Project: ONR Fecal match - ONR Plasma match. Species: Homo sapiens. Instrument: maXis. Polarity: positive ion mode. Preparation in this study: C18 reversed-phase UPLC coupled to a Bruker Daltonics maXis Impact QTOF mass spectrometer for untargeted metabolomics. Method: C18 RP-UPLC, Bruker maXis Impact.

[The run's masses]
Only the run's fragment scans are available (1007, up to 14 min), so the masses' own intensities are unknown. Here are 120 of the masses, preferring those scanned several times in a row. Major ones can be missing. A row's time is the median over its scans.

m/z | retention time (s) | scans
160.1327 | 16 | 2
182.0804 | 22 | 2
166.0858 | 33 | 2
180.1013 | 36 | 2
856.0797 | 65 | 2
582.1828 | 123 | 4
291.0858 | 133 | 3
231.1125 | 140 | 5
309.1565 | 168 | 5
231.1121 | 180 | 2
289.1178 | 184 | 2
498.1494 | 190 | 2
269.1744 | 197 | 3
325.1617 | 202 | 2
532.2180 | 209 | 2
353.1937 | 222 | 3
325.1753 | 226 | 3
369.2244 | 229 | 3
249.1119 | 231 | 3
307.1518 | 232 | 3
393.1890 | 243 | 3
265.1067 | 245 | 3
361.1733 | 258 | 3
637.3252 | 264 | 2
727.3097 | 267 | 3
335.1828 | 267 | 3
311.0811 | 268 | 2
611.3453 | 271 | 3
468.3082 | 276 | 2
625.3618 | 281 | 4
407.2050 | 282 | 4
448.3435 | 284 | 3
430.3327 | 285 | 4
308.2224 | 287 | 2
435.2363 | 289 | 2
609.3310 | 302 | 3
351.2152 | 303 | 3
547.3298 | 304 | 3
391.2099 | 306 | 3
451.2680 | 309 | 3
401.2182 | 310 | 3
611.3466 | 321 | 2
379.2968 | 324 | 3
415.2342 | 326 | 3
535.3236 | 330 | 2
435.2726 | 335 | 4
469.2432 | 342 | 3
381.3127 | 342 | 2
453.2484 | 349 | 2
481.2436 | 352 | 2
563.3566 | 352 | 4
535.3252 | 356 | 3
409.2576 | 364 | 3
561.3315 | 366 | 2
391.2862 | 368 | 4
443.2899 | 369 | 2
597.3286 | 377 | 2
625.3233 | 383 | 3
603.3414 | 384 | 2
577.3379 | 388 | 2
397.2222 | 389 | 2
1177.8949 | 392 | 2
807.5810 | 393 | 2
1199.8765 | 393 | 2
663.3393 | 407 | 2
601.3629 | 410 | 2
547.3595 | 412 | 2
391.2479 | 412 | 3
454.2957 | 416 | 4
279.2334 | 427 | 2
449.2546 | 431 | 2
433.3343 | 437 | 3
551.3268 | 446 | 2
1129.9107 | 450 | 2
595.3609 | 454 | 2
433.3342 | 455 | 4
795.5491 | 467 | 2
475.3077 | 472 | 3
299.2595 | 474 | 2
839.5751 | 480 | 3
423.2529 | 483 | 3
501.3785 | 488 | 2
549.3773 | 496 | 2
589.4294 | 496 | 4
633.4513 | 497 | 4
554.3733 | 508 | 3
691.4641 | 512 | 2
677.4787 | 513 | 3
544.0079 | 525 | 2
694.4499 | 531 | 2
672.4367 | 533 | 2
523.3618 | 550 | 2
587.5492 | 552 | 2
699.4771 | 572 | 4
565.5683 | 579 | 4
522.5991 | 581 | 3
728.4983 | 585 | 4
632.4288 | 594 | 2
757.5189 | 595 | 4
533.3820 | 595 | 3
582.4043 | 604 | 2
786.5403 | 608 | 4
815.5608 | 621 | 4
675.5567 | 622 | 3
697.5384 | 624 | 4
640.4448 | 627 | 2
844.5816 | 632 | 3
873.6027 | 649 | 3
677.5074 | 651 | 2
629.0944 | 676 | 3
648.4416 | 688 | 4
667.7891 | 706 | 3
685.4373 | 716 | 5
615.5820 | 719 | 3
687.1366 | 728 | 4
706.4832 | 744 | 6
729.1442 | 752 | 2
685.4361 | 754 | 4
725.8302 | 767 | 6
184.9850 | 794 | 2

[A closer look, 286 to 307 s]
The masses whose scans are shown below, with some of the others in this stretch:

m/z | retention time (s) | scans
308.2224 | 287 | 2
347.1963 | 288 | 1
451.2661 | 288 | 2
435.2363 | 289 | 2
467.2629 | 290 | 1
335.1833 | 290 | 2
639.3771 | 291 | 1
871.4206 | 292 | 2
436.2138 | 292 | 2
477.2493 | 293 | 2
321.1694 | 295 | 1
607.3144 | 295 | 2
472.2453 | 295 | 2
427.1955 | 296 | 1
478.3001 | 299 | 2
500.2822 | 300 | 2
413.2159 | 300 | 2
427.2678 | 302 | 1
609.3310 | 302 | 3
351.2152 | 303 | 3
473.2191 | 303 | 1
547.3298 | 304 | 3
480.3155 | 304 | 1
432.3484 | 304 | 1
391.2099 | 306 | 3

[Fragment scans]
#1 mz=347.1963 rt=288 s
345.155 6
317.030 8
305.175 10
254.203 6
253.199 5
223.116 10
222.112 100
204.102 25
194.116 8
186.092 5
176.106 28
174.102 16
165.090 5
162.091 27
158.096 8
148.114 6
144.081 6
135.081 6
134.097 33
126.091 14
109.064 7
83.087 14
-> Fragments with one fitting formula: 83.087 C6H11+. Ranked ion formulas (unconfirmed): C19H27N2O4+, score 0.10. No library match.

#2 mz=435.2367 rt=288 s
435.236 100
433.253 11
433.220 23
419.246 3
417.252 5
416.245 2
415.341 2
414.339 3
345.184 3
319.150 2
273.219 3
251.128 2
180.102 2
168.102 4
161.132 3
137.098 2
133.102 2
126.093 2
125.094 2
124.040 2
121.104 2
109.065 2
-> Ion formula probably C22H36NaO7+. A better scan would help confirm this.

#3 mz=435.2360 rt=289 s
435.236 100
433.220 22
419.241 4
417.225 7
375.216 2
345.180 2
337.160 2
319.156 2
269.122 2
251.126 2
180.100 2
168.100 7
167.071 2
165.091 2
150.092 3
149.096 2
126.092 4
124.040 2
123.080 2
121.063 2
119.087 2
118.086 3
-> Ion formula probably C22H36NaO7+. A better scan would help confirm this.

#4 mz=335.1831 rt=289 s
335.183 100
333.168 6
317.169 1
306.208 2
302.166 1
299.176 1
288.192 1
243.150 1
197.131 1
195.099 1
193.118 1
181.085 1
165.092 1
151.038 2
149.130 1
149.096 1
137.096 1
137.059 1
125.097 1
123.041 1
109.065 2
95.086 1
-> Ion formula probably C17H28NaO5+. A better scan would help confirm this.
Peak assignments: 335.183 = C17H28NaO5+ (precursor) | 195.099 = C9H16NaO3+ | 193.118 = C10H18NaO2+ | 165.092 = C10H13O2+ | 149.096 = C10H13O+ | 125.097 = C8H13O+ | 123.041 = C5H8NaO2+ | 95.086 = C7H11+

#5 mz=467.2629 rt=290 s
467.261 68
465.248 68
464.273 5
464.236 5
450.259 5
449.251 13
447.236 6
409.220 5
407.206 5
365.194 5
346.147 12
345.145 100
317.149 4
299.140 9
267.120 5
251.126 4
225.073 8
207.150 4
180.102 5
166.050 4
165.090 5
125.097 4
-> Neutral losses: H2O to 449.251. No confident formula. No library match.

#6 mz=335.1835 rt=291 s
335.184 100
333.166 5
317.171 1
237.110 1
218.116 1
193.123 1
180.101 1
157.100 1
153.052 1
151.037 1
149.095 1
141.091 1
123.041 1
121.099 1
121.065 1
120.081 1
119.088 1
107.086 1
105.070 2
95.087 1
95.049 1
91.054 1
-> Neutral losses: H2O to 317.171. Fragments with one fitting formula: 107.086 C8H11+, 95.087 C7H11+. Ranked ion formulas (unconfirmed): C14H27N2O7+, score 0.36. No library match.

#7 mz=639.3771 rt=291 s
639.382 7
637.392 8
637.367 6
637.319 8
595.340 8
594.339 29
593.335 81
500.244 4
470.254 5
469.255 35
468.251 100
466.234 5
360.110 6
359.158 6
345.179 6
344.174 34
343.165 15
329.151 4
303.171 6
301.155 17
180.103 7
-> Likely formula C35H50N4O7 ([M+H]+, ion C35H51N4O7+). Likely class: Tetrapyrroles and derivatives.
Peak assignments: 639.382 = C35H51N4O7+ (precursor) | 593.335 = C33H45N4O6+ | 500.244 = C26H34N3O7+ | 468.251 = C26H34N3O5+ | 466.234 = C26H32N3O5+ | 360.110 = C18H18NO7+ | 303.171 = C17H23N2O3+ | 180.103 = C10H14NO2+

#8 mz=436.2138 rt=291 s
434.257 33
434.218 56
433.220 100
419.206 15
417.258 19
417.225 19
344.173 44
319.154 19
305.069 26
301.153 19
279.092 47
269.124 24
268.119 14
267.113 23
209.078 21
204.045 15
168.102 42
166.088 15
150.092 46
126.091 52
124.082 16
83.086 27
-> Fragments with one fitting formula: 83.086 C6H11+. No confident formula. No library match.

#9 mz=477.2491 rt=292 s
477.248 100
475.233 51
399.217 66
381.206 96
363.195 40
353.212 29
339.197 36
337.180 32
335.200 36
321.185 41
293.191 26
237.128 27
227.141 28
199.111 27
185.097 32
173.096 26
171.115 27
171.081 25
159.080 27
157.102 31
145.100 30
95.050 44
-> Likely formula C26H36O8 ([M+H]+, ion C26H37O8+).
Peak assignments: 477.248 = C26H37O8+ (precursor) | 399.217 = C24H31O5+ | 381.206 = C24H29O4+ | 363.195 = C24H27O3+ | 353.212 = C23H29O3+ | 339.197 = C22H27O3+ | 335.200 = C23H27O2+ | 293.191 = C21H25O+ | 237.128 = C17H17O+ | 199.111 = C14H15O+ | 185.097 = C13H13O+ | 173.096 = C12H13O+ | 171.081 = C12H11O+ | 159.080 = C11H11O+ | 157.102 = C12H13+ | 145.100 = C11H13+ | 95.050 = C6H7O+

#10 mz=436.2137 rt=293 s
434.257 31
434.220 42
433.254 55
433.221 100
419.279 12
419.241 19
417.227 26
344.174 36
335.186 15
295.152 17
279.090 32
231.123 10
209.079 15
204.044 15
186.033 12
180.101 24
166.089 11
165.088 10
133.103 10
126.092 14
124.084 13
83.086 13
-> Fragments with one fitting formula: 83.086 C6H11+. No confident formula. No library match.

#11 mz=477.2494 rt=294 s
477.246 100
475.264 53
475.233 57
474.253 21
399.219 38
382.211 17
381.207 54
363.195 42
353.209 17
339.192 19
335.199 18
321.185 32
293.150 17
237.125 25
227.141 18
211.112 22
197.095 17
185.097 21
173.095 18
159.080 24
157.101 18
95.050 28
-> Ion formula probably C26H37O8+.
Peak assignments: 477.246 = C26H37O8+ (precursor) | 399.219 = C24H31O5+ | 381.207 = C24H29O4+ | 363.195 = C24H27O3+ | 353.209 = C23H29O3+ | 335.199 = C23H27O2+ | 211.112 = C15H15O+ | 197.095 = C14H13O+ | 185.097 = C13H13O+ | 173.095 = C12H13O+ | 159.080 = C11H11O+ | 157.101 = C12H13+ | 95.050 = C6H7O+

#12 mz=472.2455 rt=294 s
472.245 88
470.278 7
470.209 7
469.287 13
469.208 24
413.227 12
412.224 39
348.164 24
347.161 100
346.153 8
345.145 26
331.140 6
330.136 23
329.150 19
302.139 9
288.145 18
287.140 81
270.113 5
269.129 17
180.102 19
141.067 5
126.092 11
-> Likely formula C25H33N3O6 ([M+H]+, ion C25H34N3O6+). Likely class: Tetrapyrroles and derivatives.
Peak assignments: 472.245 = C25H34N3O6+ (precursor) | 412.224 = C23H30N3O4+ | 347.161 = C18H23N2O5+ | 345.145 = C18H21N2O5+ | 330.136 = C18H20NO5+ | 329.150 = C18H21N2O4+ | 287.140 = C16H19N2O3+ | 270.113 = C16H16NO3+ | 269.129 = C16H17N2O2+ | 180.102 = C10H14NO2+ | 141.067 = C6H9N2O2+ | 126.092 = C7H12NO+

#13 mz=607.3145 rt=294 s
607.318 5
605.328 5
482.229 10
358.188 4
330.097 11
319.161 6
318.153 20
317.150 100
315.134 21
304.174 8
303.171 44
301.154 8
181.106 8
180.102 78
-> Likely formula C33H42N4O7 ([M+H]+, ion C33H43N4O7+). Likely class: Tetrapyrroles and derivatives.
Peak assignments: 607.318 = C33H43N4O7+ (precursor) | 330.097 = C17H16NO6+ | 319.161 = C12H23N4O6+ | 180.102 = C10H14NO2+

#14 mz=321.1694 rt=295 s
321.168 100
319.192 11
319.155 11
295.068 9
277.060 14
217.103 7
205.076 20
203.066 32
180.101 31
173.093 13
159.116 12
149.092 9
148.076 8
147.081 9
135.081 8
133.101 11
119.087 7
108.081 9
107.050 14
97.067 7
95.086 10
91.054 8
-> Neutral losses: C6H10O5 to 159.116. Fragments with one fitting formula: 97.067 C6H9O+. No confident formula. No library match.

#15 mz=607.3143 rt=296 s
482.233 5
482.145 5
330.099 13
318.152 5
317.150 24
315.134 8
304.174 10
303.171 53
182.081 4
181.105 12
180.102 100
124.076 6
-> Likely formula C33H42N4O7 ([M+H]+, ion C33H43N4O7+). Likely class: Tetrapyrroles and derivatives.
Peak assignments: 330.099 = C17H16NO6+ | 303.171 = C17H23N2O3+ | 182.081 = C9H12NO3+ | 180.102 = C10H14NO2+ | 124.076 = C7H10NO+

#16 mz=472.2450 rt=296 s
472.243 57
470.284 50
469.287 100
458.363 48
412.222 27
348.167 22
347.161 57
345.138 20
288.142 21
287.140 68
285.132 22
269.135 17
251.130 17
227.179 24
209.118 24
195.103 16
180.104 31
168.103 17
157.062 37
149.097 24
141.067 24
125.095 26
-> Likely formula C25H33N3O6 ([M+H]+, ion C25H34N3O6+). Likely class: Tetrapyrroles and derivatives. A better scan would help confirm this.
Peak assignments: 472.243 = C25H34N3O6+ (precursor) | 412.222 = C23H30N3O4+ | 347.161 = C18H23N2O5+ | 287.140 = C16H19N2O3+ | 285.132 = C14H21O6+ | 251.130 = C14H19O4+ | 227.179 = C17H23+ | 209.118 = C12H17O3+ | 195.103 = C11H15O3+ | 180.104 = C10H14NO2+ | 168.103 = C9H14NO2+ | 157.062 = C6H9N2O3+ | 149.097 = C10H13O+ | 141.067 = C6H9N2O2+

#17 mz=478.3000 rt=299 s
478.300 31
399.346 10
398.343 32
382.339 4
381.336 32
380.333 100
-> Ion formula probably C27H44NO4S+. Likely class: Steroids and steroid derivatives.
Peak assignments: 478.300 = C27H44NO4S+ (precursor) | 398.343 = C27H44NO+ | 380.333 = C27H42N+

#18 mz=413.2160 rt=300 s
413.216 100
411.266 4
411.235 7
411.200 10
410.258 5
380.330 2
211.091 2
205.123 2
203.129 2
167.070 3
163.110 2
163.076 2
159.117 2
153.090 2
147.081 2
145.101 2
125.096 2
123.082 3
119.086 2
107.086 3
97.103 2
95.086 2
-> Fragments with one fitting formula: 97.103 C7H13+. No confident formula. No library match.

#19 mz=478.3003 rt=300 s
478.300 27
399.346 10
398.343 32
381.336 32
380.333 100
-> Ion formula probably C27H44NO4S+. Likely class: Steroids and steroid derivatives.
Peak assignments: 478.300 = C27H44NO4S+ (precursor) | 398.343 = C27H44NO+ | 380.333 = C27H42N+

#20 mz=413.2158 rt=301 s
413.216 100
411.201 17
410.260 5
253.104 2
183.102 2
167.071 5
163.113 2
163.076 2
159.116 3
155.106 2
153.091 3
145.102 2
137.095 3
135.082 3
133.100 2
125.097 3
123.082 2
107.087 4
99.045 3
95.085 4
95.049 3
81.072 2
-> Fragments with one fitting formula: 107.087 C8H11+, 81.072 C6H9+. Ranked ion formulas (unconfirmed): C21H33O8+, score 0.15; C28H29O3+, score 0.11. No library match.

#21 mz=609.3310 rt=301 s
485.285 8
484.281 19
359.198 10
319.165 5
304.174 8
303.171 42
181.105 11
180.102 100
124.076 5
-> Likely formula C33H44N4O7 ([M+H]+, ion C33H45N4O7+). Likely class: Tetrapyrroles and derivatives.
Peak assignments: 180.102 = C10H14NO2+ | 124.076 = C7H10NO+

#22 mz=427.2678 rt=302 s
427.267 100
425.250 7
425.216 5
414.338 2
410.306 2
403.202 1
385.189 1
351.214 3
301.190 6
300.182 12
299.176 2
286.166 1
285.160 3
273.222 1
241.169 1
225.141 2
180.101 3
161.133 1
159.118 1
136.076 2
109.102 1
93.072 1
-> Fragments with one fitting formula: 109.102 C8H13+, 93.072 C7H9+. No confident formula. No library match.

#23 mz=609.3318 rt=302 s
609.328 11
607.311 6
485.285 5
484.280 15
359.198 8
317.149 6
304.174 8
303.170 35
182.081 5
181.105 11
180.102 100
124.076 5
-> Likely formula C33H44N4O7 ([M+H]+, ion C33H45N4O7+). Likely class: Tetrapyrroles and derivatives.
Peak assignments: 609.328 = C33H45N4O7+ (precursor) | 484.280 = C27H38N3O5+ | 182.081 = C9H12NO3+ | 180.102 = C10H14NO2+ | 124.076 = C7H10NO+

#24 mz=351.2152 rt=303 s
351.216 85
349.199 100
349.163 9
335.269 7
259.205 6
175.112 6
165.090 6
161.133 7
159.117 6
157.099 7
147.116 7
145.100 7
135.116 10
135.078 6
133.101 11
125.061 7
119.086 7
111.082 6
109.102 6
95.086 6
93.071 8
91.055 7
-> Fragments with one fitting formula: 109.102 C8H13+. Ranked ion formulas (unconfirmed): C20H31O5+, score 0.13; C15H31N2O7+, score 0.08. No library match.

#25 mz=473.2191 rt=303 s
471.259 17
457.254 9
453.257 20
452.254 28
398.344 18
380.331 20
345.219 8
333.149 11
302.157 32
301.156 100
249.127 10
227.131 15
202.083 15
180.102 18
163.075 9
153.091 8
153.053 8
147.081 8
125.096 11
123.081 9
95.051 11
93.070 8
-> Ion formula probably C26H33O8+. The call may need more than this one scan. Some main peaks are unassigned, so the spectrum may be mixed.

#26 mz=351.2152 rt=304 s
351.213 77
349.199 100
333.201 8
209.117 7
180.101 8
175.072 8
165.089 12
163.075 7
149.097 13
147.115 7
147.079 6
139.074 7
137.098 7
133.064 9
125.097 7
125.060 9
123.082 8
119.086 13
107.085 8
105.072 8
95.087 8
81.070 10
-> Fragments with one fitting formula: 137.098 C9H13O+, 95.087 C7H11+. Ranked ion formulas (unconfirmed): C18H32NaO5+, score 0.36. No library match.

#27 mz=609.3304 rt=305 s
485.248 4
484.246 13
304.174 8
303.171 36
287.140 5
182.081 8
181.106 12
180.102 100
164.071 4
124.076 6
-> Likely formula C33H44N4O7 ([M+H]+, ion C33H45N4O7+). Likely class: Tetrapyrroles and derivatives.
Peak assignments: 303.171 = C17H23N2O3+ | 287.140 = C16H19N2O3+ | 182.081 = C9H12NO3+ | 180.102 = C10H14NO2+ | 164.071 = C9H10NO2+ | 124.076 = C7H10NO+

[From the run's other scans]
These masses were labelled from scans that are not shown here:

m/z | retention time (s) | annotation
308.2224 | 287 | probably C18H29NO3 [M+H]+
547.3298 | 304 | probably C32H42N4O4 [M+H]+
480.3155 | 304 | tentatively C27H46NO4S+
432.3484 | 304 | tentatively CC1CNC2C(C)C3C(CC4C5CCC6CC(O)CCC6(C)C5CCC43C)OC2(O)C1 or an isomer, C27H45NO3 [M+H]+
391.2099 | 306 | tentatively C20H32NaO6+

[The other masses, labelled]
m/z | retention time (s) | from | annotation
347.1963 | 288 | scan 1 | unassigned
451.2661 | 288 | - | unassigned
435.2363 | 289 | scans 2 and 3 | tentatively C22H36NaO7+
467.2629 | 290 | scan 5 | unassigned
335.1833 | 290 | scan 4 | tentatively C17H28NaO5+
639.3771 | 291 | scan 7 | probably C35H50N4O7 [M+H]+
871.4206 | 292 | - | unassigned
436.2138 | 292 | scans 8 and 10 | unassigned
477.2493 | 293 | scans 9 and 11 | probably C26H36O8 [M+H]+
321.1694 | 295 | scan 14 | unassigned
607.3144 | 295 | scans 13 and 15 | probably C33H42N4O7 [M+H]+
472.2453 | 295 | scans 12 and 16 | probably C25H33N3O6 [M+H]+
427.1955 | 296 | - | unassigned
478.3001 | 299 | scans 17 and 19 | tentatively C27H44NO4S+
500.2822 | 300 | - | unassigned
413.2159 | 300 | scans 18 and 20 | unassigned
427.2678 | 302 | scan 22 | unassigned
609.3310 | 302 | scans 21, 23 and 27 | probably C33H44N4O7 [M+H]+
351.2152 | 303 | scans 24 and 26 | unassigned
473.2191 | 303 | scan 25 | tentatively C26H33O8+ (the spectrum may be mixed)